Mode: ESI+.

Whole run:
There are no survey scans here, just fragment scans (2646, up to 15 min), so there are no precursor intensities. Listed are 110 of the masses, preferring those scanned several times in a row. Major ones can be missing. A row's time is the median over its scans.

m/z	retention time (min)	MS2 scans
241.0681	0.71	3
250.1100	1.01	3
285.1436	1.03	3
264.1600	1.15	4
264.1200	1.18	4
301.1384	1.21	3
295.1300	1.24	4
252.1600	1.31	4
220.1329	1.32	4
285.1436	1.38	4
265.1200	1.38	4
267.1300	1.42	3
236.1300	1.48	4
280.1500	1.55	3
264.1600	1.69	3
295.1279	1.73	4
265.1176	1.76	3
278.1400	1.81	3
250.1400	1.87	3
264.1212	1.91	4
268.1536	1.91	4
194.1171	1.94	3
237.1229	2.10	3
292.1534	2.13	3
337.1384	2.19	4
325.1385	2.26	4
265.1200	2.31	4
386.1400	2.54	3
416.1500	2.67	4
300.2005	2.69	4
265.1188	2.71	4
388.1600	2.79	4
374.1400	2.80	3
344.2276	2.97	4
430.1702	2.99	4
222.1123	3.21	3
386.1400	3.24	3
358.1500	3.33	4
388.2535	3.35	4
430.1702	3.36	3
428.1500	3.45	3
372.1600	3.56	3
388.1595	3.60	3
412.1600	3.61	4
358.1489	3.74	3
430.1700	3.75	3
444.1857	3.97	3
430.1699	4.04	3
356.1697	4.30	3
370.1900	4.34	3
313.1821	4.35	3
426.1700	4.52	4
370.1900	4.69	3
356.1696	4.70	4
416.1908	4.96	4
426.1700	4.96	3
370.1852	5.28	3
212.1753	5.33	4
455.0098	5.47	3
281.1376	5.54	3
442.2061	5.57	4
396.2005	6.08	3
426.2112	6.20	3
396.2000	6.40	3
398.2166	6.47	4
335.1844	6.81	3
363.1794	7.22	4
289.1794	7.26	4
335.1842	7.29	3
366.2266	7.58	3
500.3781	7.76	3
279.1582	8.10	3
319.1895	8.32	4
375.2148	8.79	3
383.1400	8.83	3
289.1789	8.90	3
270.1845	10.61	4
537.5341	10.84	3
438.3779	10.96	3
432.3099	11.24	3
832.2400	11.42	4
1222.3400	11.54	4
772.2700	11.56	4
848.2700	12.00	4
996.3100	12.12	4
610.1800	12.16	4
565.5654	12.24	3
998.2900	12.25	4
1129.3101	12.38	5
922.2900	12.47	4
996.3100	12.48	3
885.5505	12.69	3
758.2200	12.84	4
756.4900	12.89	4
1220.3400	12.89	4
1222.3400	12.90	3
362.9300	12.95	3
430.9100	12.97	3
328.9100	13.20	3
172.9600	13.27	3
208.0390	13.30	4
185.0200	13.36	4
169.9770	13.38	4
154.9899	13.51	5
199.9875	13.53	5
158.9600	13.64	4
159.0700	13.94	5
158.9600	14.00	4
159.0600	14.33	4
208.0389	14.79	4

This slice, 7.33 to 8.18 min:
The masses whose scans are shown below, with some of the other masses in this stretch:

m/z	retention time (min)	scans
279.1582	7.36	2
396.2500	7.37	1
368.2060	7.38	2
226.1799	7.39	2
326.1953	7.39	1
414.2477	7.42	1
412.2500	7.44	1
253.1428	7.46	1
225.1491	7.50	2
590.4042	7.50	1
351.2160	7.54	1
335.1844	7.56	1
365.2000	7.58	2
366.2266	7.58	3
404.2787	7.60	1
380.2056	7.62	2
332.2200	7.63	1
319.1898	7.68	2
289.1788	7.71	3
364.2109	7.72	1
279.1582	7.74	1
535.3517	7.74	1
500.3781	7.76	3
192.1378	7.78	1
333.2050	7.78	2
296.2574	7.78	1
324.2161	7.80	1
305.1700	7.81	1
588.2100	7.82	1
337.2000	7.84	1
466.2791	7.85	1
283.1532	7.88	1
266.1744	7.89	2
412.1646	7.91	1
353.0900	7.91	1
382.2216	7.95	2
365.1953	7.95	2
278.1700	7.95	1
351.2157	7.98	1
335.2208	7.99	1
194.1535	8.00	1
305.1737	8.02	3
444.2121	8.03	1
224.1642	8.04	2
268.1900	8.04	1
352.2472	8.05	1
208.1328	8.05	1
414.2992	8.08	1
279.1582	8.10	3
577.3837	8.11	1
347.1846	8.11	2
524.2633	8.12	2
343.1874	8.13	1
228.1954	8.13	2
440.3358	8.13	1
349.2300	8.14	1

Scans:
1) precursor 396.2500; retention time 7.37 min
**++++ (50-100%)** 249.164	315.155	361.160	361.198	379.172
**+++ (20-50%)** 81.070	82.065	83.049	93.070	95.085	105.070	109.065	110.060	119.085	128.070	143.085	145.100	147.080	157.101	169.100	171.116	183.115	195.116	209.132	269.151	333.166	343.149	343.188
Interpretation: By mass alone: 171.116 C13H15+, 169.100 C13H13+, 157.101 C12H13+, 143.085 C11H11+, 128.070 C6H10NO2+, 119.085 C9H11+, 110.060 C6H8NO+, 109.065 C7H9O+, 105.070 C8H9+, 95.085 C7H11+, 93.070 C7H9+, 83.049 C5H7O+, 82.065 C5H8N+, 81.070 C6H9+. No formula scored well. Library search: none.

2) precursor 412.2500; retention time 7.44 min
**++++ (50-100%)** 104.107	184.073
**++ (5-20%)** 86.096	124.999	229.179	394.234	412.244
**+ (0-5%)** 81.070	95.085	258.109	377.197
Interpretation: Formula candidates: C22H38NO4S+ 0.66. The first would be C22H37NO4S as [M+H]+. Assuming C22H38NO4S+: fragments: 229.179 C13H25O3+, 104.107 C5H14NO+, 86.096 C5H12N+. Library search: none.

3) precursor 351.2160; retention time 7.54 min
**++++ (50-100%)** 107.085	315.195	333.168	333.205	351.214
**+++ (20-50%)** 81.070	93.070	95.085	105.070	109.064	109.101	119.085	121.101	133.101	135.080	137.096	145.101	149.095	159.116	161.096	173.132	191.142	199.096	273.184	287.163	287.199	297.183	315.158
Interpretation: Ion C20H31O5+, likely [M+H]+ of C20H30O5; structure open.
Peaks: 351.214 C20H31O5+ (precursor) | 333.205 C20H29O4+ (H2O lost) | 315.195 C20H27O3+ (2 H2O lost) | 297.183 C20H25O2+ (3 H2O lost) | 287.199 C19H27O2+ (CH2O2 + H2O lost) | 287.163 C18H23O3+ | 273.184 C18H25O2+ (C2H6O3 lost) | 199.096 C10H15O4+ (C10H16O lost) | 191.142 C13H19O+ (C7H12O4 lost) | 173.132 C13H17+ (C7H14O5 lost) | 161.096 C11H13O+ (C9H18O4 lost) | 159.116 C12H15+ (C8H16O5 lost) | 149.095 C10H13O+ | 137.096 C9H13O+ | 135.080 C9H11O+ | 119.085 C9H11+ | 109.101 C8H13+ | 109.064 C7H9O+ | 107.085 C8H11+ | 105.070 C8H9+ | 95.085 C7H11+ | 93.070 C7H9+ | 81.070 C6H9+

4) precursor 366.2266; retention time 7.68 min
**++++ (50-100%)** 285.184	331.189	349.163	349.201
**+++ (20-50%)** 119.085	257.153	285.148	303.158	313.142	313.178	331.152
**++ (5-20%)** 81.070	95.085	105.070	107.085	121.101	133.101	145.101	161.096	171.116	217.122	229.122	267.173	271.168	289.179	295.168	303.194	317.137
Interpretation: Ion C20H32NO5+, likely [M+NH4]+ of C20H28O5; structure open.
Peaks: 349.201 C20H29O5+ (NH3 lost) | 331.189 C20H27O4+ (H2O + NH3 lost) | 313.178 C20H25O3+ (2 H2O + NH3 lost) | 303.194 C19H27O3+ (CH5NO2 lost) | 303.158 C18H23O4+ | 295.168 C20H23O2+ | 289.179 C18H25O3+ (C2H7NO2 lost) | 285.184 C19H25O2+ | 285.148 C18H21O3+ | 271.168 C18H23O2+ | 267.173 C19H23O+ | 257.153 C17H21O2+ | 217.122 C14H17O2+ (C6H15NO3 lost) | 171.116 C13H15+ (C7H17NO5 lost) | 161.096 C11H13O+ | 119.085 C9H11+ | 107.085 C8H11+ | 105.070 C8H9+ | 95.085 C7H11+ | 81.070 C6H9+

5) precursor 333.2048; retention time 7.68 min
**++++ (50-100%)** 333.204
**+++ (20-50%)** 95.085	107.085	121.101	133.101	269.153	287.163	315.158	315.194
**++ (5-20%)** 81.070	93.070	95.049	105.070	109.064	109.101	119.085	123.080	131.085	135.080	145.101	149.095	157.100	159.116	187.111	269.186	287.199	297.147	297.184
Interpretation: Composition C20H29O4+; not identified further.
Peaks: 333.204 C20H29O4+ (precursor) | 315.194 C20H27O3+ (H2O lost) | 297.184 C20H25O2+ (2 H2O lost) | 287.199 C19H27O2+ (CH2O2 lost) | 287.163 C18H23O3+ (C2H6O lost) | 269.153 C18H21O2+ | 187.111 C13H15O+ (C7H14O3 lost) | 159.116 C12H15+ (C8H14O4 lost) | 157.100 C12H13+ (C8H16O4 lost) | 149.095 C10H13O+ (C10H16O3 lost) | 135.080 C9H11O+ (C11H18O3 lost) | 131.085 C10H11+ | 123.080 C8H11O+ | 119.085 C9H11+ | 109.101 C8H13+ | 109.064 C7H9O+ | 107.085 C8H11+ | 105.070 C8H9+ | 95.085 C7H11+ | 95.049 C6H7O+ | 93.070 C7H9+ | 81.070 C6H9+

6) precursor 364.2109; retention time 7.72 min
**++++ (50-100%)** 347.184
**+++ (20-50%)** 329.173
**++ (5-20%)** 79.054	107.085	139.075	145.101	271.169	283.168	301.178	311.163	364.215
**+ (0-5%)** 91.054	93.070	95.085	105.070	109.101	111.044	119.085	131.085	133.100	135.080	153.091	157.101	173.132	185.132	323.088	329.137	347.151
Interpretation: Ion C20H30NO5+, likely [M+NH4]+ of C20H26O5; structure open.
Peaks: 347.184 C20H27O5+ (NH3 lost) | 329.173 C20H25O4+ (H2O + NH3 lost) | 311.163 C20H23O3+ (2 H2O + NH3 lost) | 301.178 C19H25O3+ (CH5NO2 lost) | 283.168 C19H23O2+ | 271.169 C18H23O2+ (C2H7NO3 lost) | 139.075 C8H11O2+ | 131.085 C10H11+ | 119.085 C9H11+ | 107.085 C8H11+ | 105.070 C8H9+ | 95.085 C7H11+ | 93.070 C7H9+ | 79.054 C6H7+

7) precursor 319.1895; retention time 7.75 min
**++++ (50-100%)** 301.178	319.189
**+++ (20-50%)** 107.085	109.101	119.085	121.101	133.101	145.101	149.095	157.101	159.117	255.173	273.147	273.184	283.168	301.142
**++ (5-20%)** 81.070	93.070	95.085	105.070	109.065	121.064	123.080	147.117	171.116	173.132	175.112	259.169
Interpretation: Composition C19H27O4+; not identified further.
Peaks: 319.189 C19H27O4+ (precursor) | 301.178 C19H25O3+ (H2O lost) | 283.168 C19H23O2+ (2 H2O lost) | 273.184 C18H25O2+ (CH2O2 lost) | 273.147 C17H21O3+ (C2H6O lost) | 259.169 C17H23O2+ (C2H4O2 lost) | 255.173 C18H23O+ (CH2O2 + H2O lost) | 175.112 C12H15O+ (C7H12O3 lost) | 173.132 C13H17+ (C6H10O4 lost) | 171.116 C13H15+ (C6H12O4 lost) | 159.117 C12H15+ (C7H12O4 lost) | 157.101 C12H13+ (C7H14O4 lost) | 149.095 C10H13O+ (C9H14O3 lost) | 147.117 C11H15+ (C8H12O4 lost) | 123.080 C8H11O+ (C11H16O3 lost) | 121.064 C8H9O+ (C11H18O3 lost) | 119.085 C9H11+ | 109.101 C8H13+ | 109.065 C7H9O+ | 107.085 C8H11+ | 105.070 C8H9+ | 95.085 C7H11+ | 93.070 C7H9+ | 81.070 C6H9+

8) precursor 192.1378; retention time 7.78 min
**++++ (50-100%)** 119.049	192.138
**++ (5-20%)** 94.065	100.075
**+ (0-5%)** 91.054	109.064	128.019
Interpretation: Best structure, with high confidence: DEET, CCN(CC)C(=O)c1cccc(C)c1 (C12H17NO, [M+H]+). Likely class: Benzene and substituted derivatives.
Possible structures for C12H17NO [M+H]+ (probability): 93% DEET, CCN(CC)C(=O)c1cccc(C)c1 | 7% not listed
Peaks: 192.138 C12H18NO+ (precursor) | 119.049 C8H7O+ (C4H11N lost) | 100.075 C5H10NO+ (C7H8 lost) | 94.065 C6H8N+ (C6H10O lost)

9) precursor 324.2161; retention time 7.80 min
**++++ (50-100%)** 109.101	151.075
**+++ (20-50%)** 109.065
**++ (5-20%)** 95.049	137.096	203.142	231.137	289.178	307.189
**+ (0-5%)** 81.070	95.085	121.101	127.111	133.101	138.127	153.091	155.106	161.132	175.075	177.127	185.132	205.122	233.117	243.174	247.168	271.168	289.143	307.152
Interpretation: Composition C18H30NO4+; not identified further.
Peaks: 307.189 C18H27O4+ (NH3 lost) | 289.178 C18H25O3+ (H2O + NH3 lost) | 271.168 C18H23O2+ (2 H2O + NH3 lost) | 231.137 C15H19O2+ | 203.142 C14H19O+ (C4H11NO3 lost) | 151.075 C9H11O2+ (C9H19NO2 lost) | 137.096 C9H13O+ (C9H17NO3 lost) | 109.101 C8H13+ | 109.065 C7H9O+ | 95.049 C6H7O+

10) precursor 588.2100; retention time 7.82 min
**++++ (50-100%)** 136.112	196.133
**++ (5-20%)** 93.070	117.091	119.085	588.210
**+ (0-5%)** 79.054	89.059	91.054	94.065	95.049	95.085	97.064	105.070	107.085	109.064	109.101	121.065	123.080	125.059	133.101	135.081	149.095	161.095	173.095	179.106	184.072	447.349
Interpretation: By mass alone: 136.112 C9H14N+, 119.085 C9H11+, 117.091 C6H13O2+, 93.070 C7H9+. Formula candidates: C22H38NO17+ 0.41. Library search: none.

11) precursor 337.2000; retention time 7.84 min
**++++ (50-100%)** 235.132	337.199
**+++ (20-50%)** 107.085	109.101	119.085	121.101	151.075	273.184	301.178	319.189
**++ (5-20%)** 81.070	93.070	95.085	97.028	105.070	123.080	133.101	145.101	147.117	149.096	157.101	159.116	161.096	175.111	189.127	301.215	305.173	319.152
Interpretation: Ion formula probably C19H29O5+.
Peaks: 337.199 C19H29O5+ (precursor) | 319.189 C19H27O4+ (H2O lost) | 305.173 C18H25O4+ (CH4O lost) | 301.178 C19H25O3+ (2 H2O lost) | 273.184 C18H25O2+ (CH2O2 + H2O lost) | 235.132 C14H19O3+ (C5H10O2 lost) | 189.127 C13H17O+ (C6H12O4 lost) | 175.111 C12H15O+ (C7H14O4 lost) | 161.096 C11H13O+ (C8H16O4 lost) | 159.116 C12H15+ (C7H14O5 lost) | 157.101 C12H13+ (C7H16O5 lost) | 151.075 C9H11O2+ (C10H18O3 lost) | 149.096 C10H13O+ (C9H16O4 lost) | 147.117 C11H15+ (C8H14O5 lost) | 123.080 C8H11O+ | 119.085 C9H11+ | 109.101 C8H13+ | 107.085 C8H11+ | 105.070 C8H9+ | 97.028 C5H5O2+ | 95.085 C7H11+ | 93.070 C7H9+ | 81.070 C6H9+

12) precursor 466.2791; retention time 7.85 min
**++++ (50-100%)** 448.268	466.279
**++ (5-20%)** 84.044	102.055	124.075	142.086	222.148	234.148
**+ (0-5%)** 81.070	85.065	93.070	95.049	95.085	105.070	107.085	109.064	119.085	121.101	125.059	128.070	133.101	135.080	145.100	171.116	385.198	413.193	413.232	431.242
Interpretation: Composition C25H40NO7+; not identified further.
Peaks: 466.279 C25H40NO7+ (precursor) | 448.268 C25H38NO6+ (H2O lost) | 234.148 C14H20NO2+ | 222.148 C13H20NO2+ | 142.086 C7H12NO2+ | 128.070 C6H10NO2+ | 124.075 C7H10NO+ | 119.085 C9H11+ | 102.055 C4H8NO2+ | 84.044 C4H6NO+

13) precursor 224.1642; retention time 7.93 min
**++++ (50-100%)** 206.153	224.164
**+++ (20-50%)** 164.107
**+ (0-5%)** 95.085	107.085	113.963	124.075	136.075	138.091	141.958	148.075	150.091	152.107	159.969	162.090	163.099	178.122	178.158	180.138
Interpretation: Ion C13H22NO2+, likely [M+H]+ of C13H21NO2; structure open.
Peaks: 224.164 C13H22NO2+ (precursor) | 206.153 C13H20NO+ (H2O lost) | 178.122 C11H16NO+ (C2H6O lost) | 164.107 C10H14NO+ (C3H8O lost) | 152.107 C9H14NO+ (C4H8O lost) | 150.091 C9H12NO+ (C4H10O lost)

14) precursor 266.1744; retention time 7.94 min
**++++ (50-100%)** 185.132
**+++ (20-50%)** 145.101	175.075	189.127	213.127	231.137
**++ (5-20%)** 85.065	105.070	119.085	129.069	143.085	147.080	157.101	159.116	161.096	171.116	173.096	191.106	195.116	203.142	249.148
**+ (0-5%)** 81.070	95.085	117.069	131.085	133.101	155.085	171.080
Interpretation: Ion C15H24NO3+, likely [M+NH4]+ of C15H20O3; structure open. Likely class: Prenol lipids.
Possible structures for C15H20O3 [M+NH4]+ (probability): 29% parthenolide, C=C1C(=O)OC2C1CCC(C)=CCCC1(C)OC21 | 4% C=C1C(=O)OC2CC(C)C(CCC(C)=O)=CCC12 | 67% not listed
Peaks: 249.148 C15H21O3+ (NH3 lost) | 231.137 C15H19O2+ (H2O + NH3 lost) | 213.127 C15H17O+ (2 H2O + NH3 lost) | 203.142 C14H19O+ (CH5NO2 lost) | 195.116 C15H15+ | 191.106 C12H15O2+ (C3H9NO lost) | 189.127 C13H17O+ (C2H7NO2 lost) | 185.132 C14H17+ | 173.096 C12H13O+ | 171.116 C13H15+ | 161.096 C11H13O+ (C4H11NO2 lost) | 159.116 C12H15+ (C3H9NO3 lost) | 157.101 C12H13+ | 147.080 C10H11O+ (C5H13NO2 lost) | 143.085 C11H11+ | 131.085 C10H11+ (C5H13NO3 lost) | 129.069 C10H9+ | 119.085 C9H11+ (C6H13NO3 lost) | 105.070 C8H9+ (C7H15NO3 lost) | 85.065 C5H9O+ (C10H15NO2 lost)

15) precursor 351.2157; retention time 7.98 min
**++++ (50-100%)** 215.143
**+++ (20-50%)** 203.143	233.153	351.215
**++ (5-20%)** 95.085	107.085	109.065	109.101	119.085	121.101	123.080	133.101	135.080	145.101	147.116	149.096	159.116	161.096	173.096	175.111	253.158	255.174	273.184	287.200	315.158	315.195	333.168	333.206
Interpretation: Composition C20H31O5+; not identified further.
Peaks: 351.215 C20H31O5+ (precursor) | 333.206 C20H29O4+ (H2O lost) | 315.195 C20H27O3+ (2 H2O lost) | 287.200 C19H27O2+ (CH2O2 + H2O lost) | 273.184 C18H25O2+ (C2H6O3 lost) | 255.174 C18H23O+ | 253.158 C18H21O+ | 233.153 C15H21O2+ (C5H10O3 lost) | 215.143 C15H19O+ (C5H12O4 lost) | 203.143 C14H19O+ (C6H12O4 lost) | 175.111 C12H15O+ (C8H16O4 lost) | 173.096 C12H13O+ (C8H18O4 lost) | 161.096 C11H13O+ (C9H18O4 lost) | 159.116 C12H15+ (C8H16O5 lost) | 149.096 C10H13O+ | 147.116 C11H15+ | 135.080 C9H11O+ | 123.080 C8H11O+ | 119.085 C9H11+ | 109.101 C8H13+ | 109.065 C7H9O+ | 107.085 C8H11+ | 95.085 C7H11+

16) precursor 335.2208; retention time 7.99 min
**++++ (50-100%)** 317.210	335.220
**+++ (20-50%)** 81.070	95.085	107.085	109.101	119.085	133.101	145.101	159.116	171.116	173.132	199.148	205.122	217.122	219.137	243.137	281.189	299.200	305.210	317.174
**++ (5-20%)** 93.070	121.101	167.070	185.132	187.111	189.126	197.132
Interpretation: Ion C20H31O4+, likely [M+H]+ of C20H30O4; structure open.
Peaks: 335.220 C20H31O4+ (precursor) | 317.210 C20H29O3+ (H2O lost) | 305.210 C19H29O3+ (CH2O lost) | 299.200 C20H27O2+ (2 H2O lost) | 281.189 C20H25O+ (3 H2O lost) | 219.137 C14H19O2+ (C6H12O2 lost) | 217.122 C14H17O2+ (C6H14O2 lost) | 205.122 C13H17O2+ (C7H14O2 lost) | 199.148 C15H19+ (C5H12O4 lost) | 189.126 C13H17O+ (C7H14O3 lost) | 187.111 C13H15O+ (C7H16O3 lost) | 185.132 C14H17+ (C6H14O4 lost) | 173.132 C13H17+ (C7H14O4 lost) | 171.116 C13H15+ (C7H16O4 lost) | 167.070 C9H11O3+ (C11H20O lost) | 159.116 C12H15+ (C8H16O4 lost) | 119.085 C9H11+ | 109.101 C8H13+ | 107.085 C8H11+ | 95.085 C7H11+ | 93.070 C7H9+ | 81.070 C6H9+

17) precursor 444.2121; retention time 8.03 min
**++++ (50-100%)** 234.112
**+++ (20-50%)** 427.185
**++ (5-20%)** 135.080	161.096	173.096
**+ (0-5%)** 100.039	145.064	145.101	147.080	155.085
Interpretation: Composition C23H30N3O6+; not identified further. Likely class: Benzene and substituted derivatives.
Peaks: 427.185 C23H27N2O6+ (NH3 lost) | 234.112 C13H16NO3+ | 173.096 C12H13O+ | 161.096 C11H13O+ | 135.080 C9H11O+

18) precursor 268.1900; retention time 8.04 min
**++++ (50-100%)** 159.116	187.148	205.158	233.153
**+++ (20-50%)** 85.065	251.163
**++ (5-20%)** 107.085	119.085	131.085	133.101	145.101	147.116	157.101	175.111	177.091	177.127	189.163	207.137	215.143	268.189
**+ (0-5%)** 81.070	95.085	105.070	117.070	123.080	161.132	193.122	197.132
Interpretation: Ion C15H26NO3+, likely [M+NH4]+ of C15H22O3; structure open. Likely class: Prenol lipids.
Peaks: 268.189 C15H26NO3+ (precursor) | 251.163 C15H23O3+ (NH3 lost) | 233.153 C15H21O2+ (H2O + NH3 lost) | 215.143 C15H19O+ (2 H2O + NH3 lost) | 207.137 C13H19O2+ (C2H7NO lost) | 205.158 C14H21O+ (CH5NO2 lost) | 193.122 C12H17O2+ (C3H9NO lost) | 189.163 C14H21+ (CH5NO3 lost) | 187.148 C14H19+ | 177.127 C12H17O+ (C3H9NO2 lost) | 175.111 C12H15O+ | 161.132 C12H17+ (C3H9NO3 lost) | 159.116 C12H15+ | 157.101 C12H13+ | 147.116 C11H15+ (C4H11NO3 lost) | 131.085 C10H11+ | 123.080 C8H11O+ (C7H15NO2 lost) | 119.085 C9H11+ (C6H15NO3 lost) | 107.085 C8H11+ (C7H15NO3 lost) | 105.070 C8H9+ (C7H17NO3 lost) | 95.085 C7H11+ (C8H15NO3 lost) | 85.065 C5H9O+ (C10H17NO2 lost)

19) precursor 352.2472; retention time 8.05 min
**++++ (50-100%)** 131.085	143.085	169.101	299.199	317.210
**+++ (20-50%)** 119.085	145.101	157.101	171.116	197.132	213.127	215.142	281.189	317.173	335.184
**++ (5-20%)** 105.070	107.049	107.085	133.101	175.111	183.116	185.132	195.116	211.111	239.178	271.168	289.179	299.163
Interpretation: Comes out with scan 16, and the two masses fit one molecule, C20H30O4, as [M+H]+ there and [M+NH4]+ here. From this scan alone: Mass differences fit H2O + NH3 to 317.210. Formula candidates: C20H34NO4+ 0.65. Assuming C20H34NO4+: peaks explained: 317.210 C20H29O3+, 299.199 C20H27O2+, 289.179 C18H25O3+, 281.189 C20H25O+, 271.168 C18H23O2+, 239.178 C18H23+, 185.132 C14H17+, 183.116 C14H15+, 175.111 C12H15O+, 171.116 C13H15+, 169.101 C13H13+, 157.101 C12H13+, 143.085 C11H11+, 131.085 C10H11+, 119.085 C9H11+, 107.085 C8H11+, 107.049 C7H7O+, 105.070 C8H9+. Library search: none. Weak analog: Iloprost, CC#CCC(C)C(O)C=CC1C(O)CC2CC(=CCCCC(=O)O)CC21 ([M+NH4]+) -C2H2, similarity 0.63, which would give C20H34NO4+.

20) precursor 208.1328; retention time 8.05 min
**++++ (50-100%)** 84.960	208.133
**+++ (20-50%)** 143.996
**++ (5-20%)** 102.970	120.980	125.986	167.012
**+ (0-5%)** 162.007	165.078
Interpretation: Ion formula probably C12H18NO2+. The call may need more than this one scan. Some main peaks are unassigned, so the spectrum may be mixed.

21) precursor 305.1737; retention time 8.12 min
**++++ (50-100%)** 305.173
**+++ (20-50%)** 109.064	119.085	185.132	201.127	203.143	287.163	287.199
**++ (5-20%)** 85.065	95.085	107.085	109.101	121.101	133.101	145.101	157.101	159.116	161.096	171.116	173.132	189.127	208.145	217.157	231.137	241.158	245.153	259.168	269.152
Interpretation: Composition C18H25O4+; not identified further.
Peaks: 305.173 C18H25O4+ (precursor) | 287.163 C18H23O3+ (H2O lost) | 269.152 C18H21O2+ (2 H2O lost) | 259.168 C17H23O2+ (CH2O2 lost) | 245.153 C16H21O2+ (C2H4O2 lost) | 241.158 C17H21O+ (CH2O2 + H2O lost) | 231.137 C15H19O2+ (C3H6O2 lost) | 217.157 C15H21O+ (C3H4O3 lost) | 208.145 C13H20O2+• | 203.143 C14H19O+ (C4H6O3 lost) | 201.127 C14H17O+ (C4H8O3 lost) | 189.127 C13H17O+ (C5H8O3 lost) | 185.132 C14H17+ (C4H8O4 lost) | 173.132 C13H17+ (C5H8O4 lost) | 171.116 C13H15+ (C5H10O4 lost) | 161.096 C11H13O+ (C7H12O3 lost) | 159.116 C12H15+ (C6H10O4 lost) | 157.101 C12H13+ (C6H12O4 lost) | 119.085 C9H11+ (C9H14O4 lost) | 109.101 C8H13+ (C10H12O4 lost) | 109.064 C7H9O+ (C11H16O3 lost) | 107.085 C8H11+ (C10H14O4 lost) | 95.085 C7H11+ | 85.065 C5H9O+

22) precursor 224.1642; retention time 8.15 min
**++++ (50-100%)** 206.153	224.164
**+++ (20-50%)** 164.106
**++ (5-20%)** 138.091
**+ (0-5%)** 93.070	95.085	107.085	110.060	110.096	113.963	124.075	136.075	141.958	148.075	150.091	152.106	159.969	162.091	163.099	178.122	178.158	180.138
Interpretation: Ion C13H22NO2+, likely [M+H]+ of C13H21NO2; structure open.
Peaks: 224.164 C13H22NO2+ (precursor) | 206.153 C13H20NO+ (H2O lost) | 178.122 C11H16NO+ (C2H6O lost) | 164.106 C10H14NO+ (C3H8O lost) | 152.106 C9H14NO+ (C4H8O lost) | 138.091 C8H12NO+ (C5H10O lost) | 110.060 C6H8NO+ (C7H14O lost)

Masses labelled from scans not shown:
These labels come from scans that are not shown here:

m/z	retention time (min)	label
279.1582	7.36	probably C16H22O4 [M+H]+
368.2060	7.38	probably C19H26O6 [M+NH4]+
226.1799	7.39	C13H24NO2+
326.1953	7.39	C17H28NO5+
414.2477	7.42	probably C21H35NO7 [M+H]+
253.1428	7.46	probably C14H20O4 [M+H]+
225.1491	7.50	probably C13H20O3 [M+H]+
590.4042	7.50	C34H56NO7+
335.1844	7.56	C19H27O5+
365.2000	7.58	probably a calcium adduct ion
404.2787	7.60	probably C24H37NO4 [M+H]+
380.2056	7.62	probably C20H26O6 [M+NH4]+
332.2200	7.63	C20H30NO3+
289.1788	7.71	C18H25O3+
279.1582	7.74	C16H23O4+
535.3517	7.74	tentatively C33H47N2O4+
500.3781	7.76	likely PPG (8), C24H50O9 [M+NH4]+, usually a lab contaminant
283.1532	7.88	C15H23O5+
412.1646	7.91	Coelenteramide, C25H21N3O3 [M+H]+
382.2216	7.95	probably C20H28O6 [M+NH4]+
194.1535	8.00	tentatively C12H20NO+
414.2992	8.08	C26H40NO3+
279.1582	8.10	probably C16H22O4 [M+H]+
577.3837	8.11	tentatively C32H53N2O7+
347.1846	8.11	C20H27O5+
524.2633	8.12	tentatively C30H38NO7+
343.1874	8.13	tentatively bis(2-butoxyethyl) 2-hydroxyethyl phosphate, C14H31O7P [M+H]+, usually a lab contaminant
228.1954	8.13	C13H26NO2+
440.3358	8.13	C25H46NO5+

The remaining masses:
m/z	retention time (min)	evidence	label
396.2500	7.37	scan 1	not assigned
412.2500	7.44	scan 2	not assigned
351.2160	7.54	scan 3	probably C20H30O5 [M+H]+
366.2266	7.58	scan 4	probably C20H28O5 [M+NH4]+
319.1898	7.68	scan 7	C19H27O4+
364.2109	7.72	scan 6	probably C20H26O5 [M+NH4]+
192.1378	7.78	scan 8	DEET, C12H17NO [M+H]+
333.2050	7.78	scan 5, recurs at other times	C20H29O4+ (perhaps background, or a peak's tail)
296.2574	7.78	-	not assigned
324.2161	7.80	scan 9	C18H30NO4+
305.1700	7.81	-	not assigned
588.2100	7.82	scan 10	not assigned
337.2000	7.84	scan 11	tentatively C19H29O5+
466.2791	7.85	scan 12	C25H40NO7+
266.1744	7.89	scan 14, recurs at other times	probably C15H20O3 [M+NH4]+ (perhaps background, or a peak's tail)
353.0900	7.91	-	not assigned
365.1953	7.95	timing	probably [M+H]+ of the molecule that gives 382.2216 (C20H28O6)
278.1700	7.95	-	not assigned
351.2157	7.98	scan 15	C20H31O5+
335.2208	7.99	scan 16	probably C20H30O4 [M+H]+
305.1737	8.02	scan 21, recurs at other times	C18H25O4+ (perhaps background, or a peak's tail)
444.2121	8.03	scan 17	C23H30N3O6+
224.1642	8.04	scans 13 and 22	probably C13H21NO2 [M+H]+
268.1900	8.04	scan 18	probably C15H22O3 [M+NH4]+
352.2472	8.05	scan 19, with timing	probably [M+NH4]+ of the molecule that gives 335.2208 (C20H30O4)
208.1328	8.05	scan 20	tentatively C12H18NO2+ (the spectrum may be mixed)
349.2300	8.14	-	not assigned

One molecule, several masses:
- At 7.95 min, 2 masses probably come from one molecule, C20H28O6: 382.2216 [M+NH4]+ and 365.1953 [M+H]+.
- At 7.99 min, 2 masses probably come from one molecule, C20H30O4: 335.2208 [M+H]+ and 352.2472 [M+NH4]+.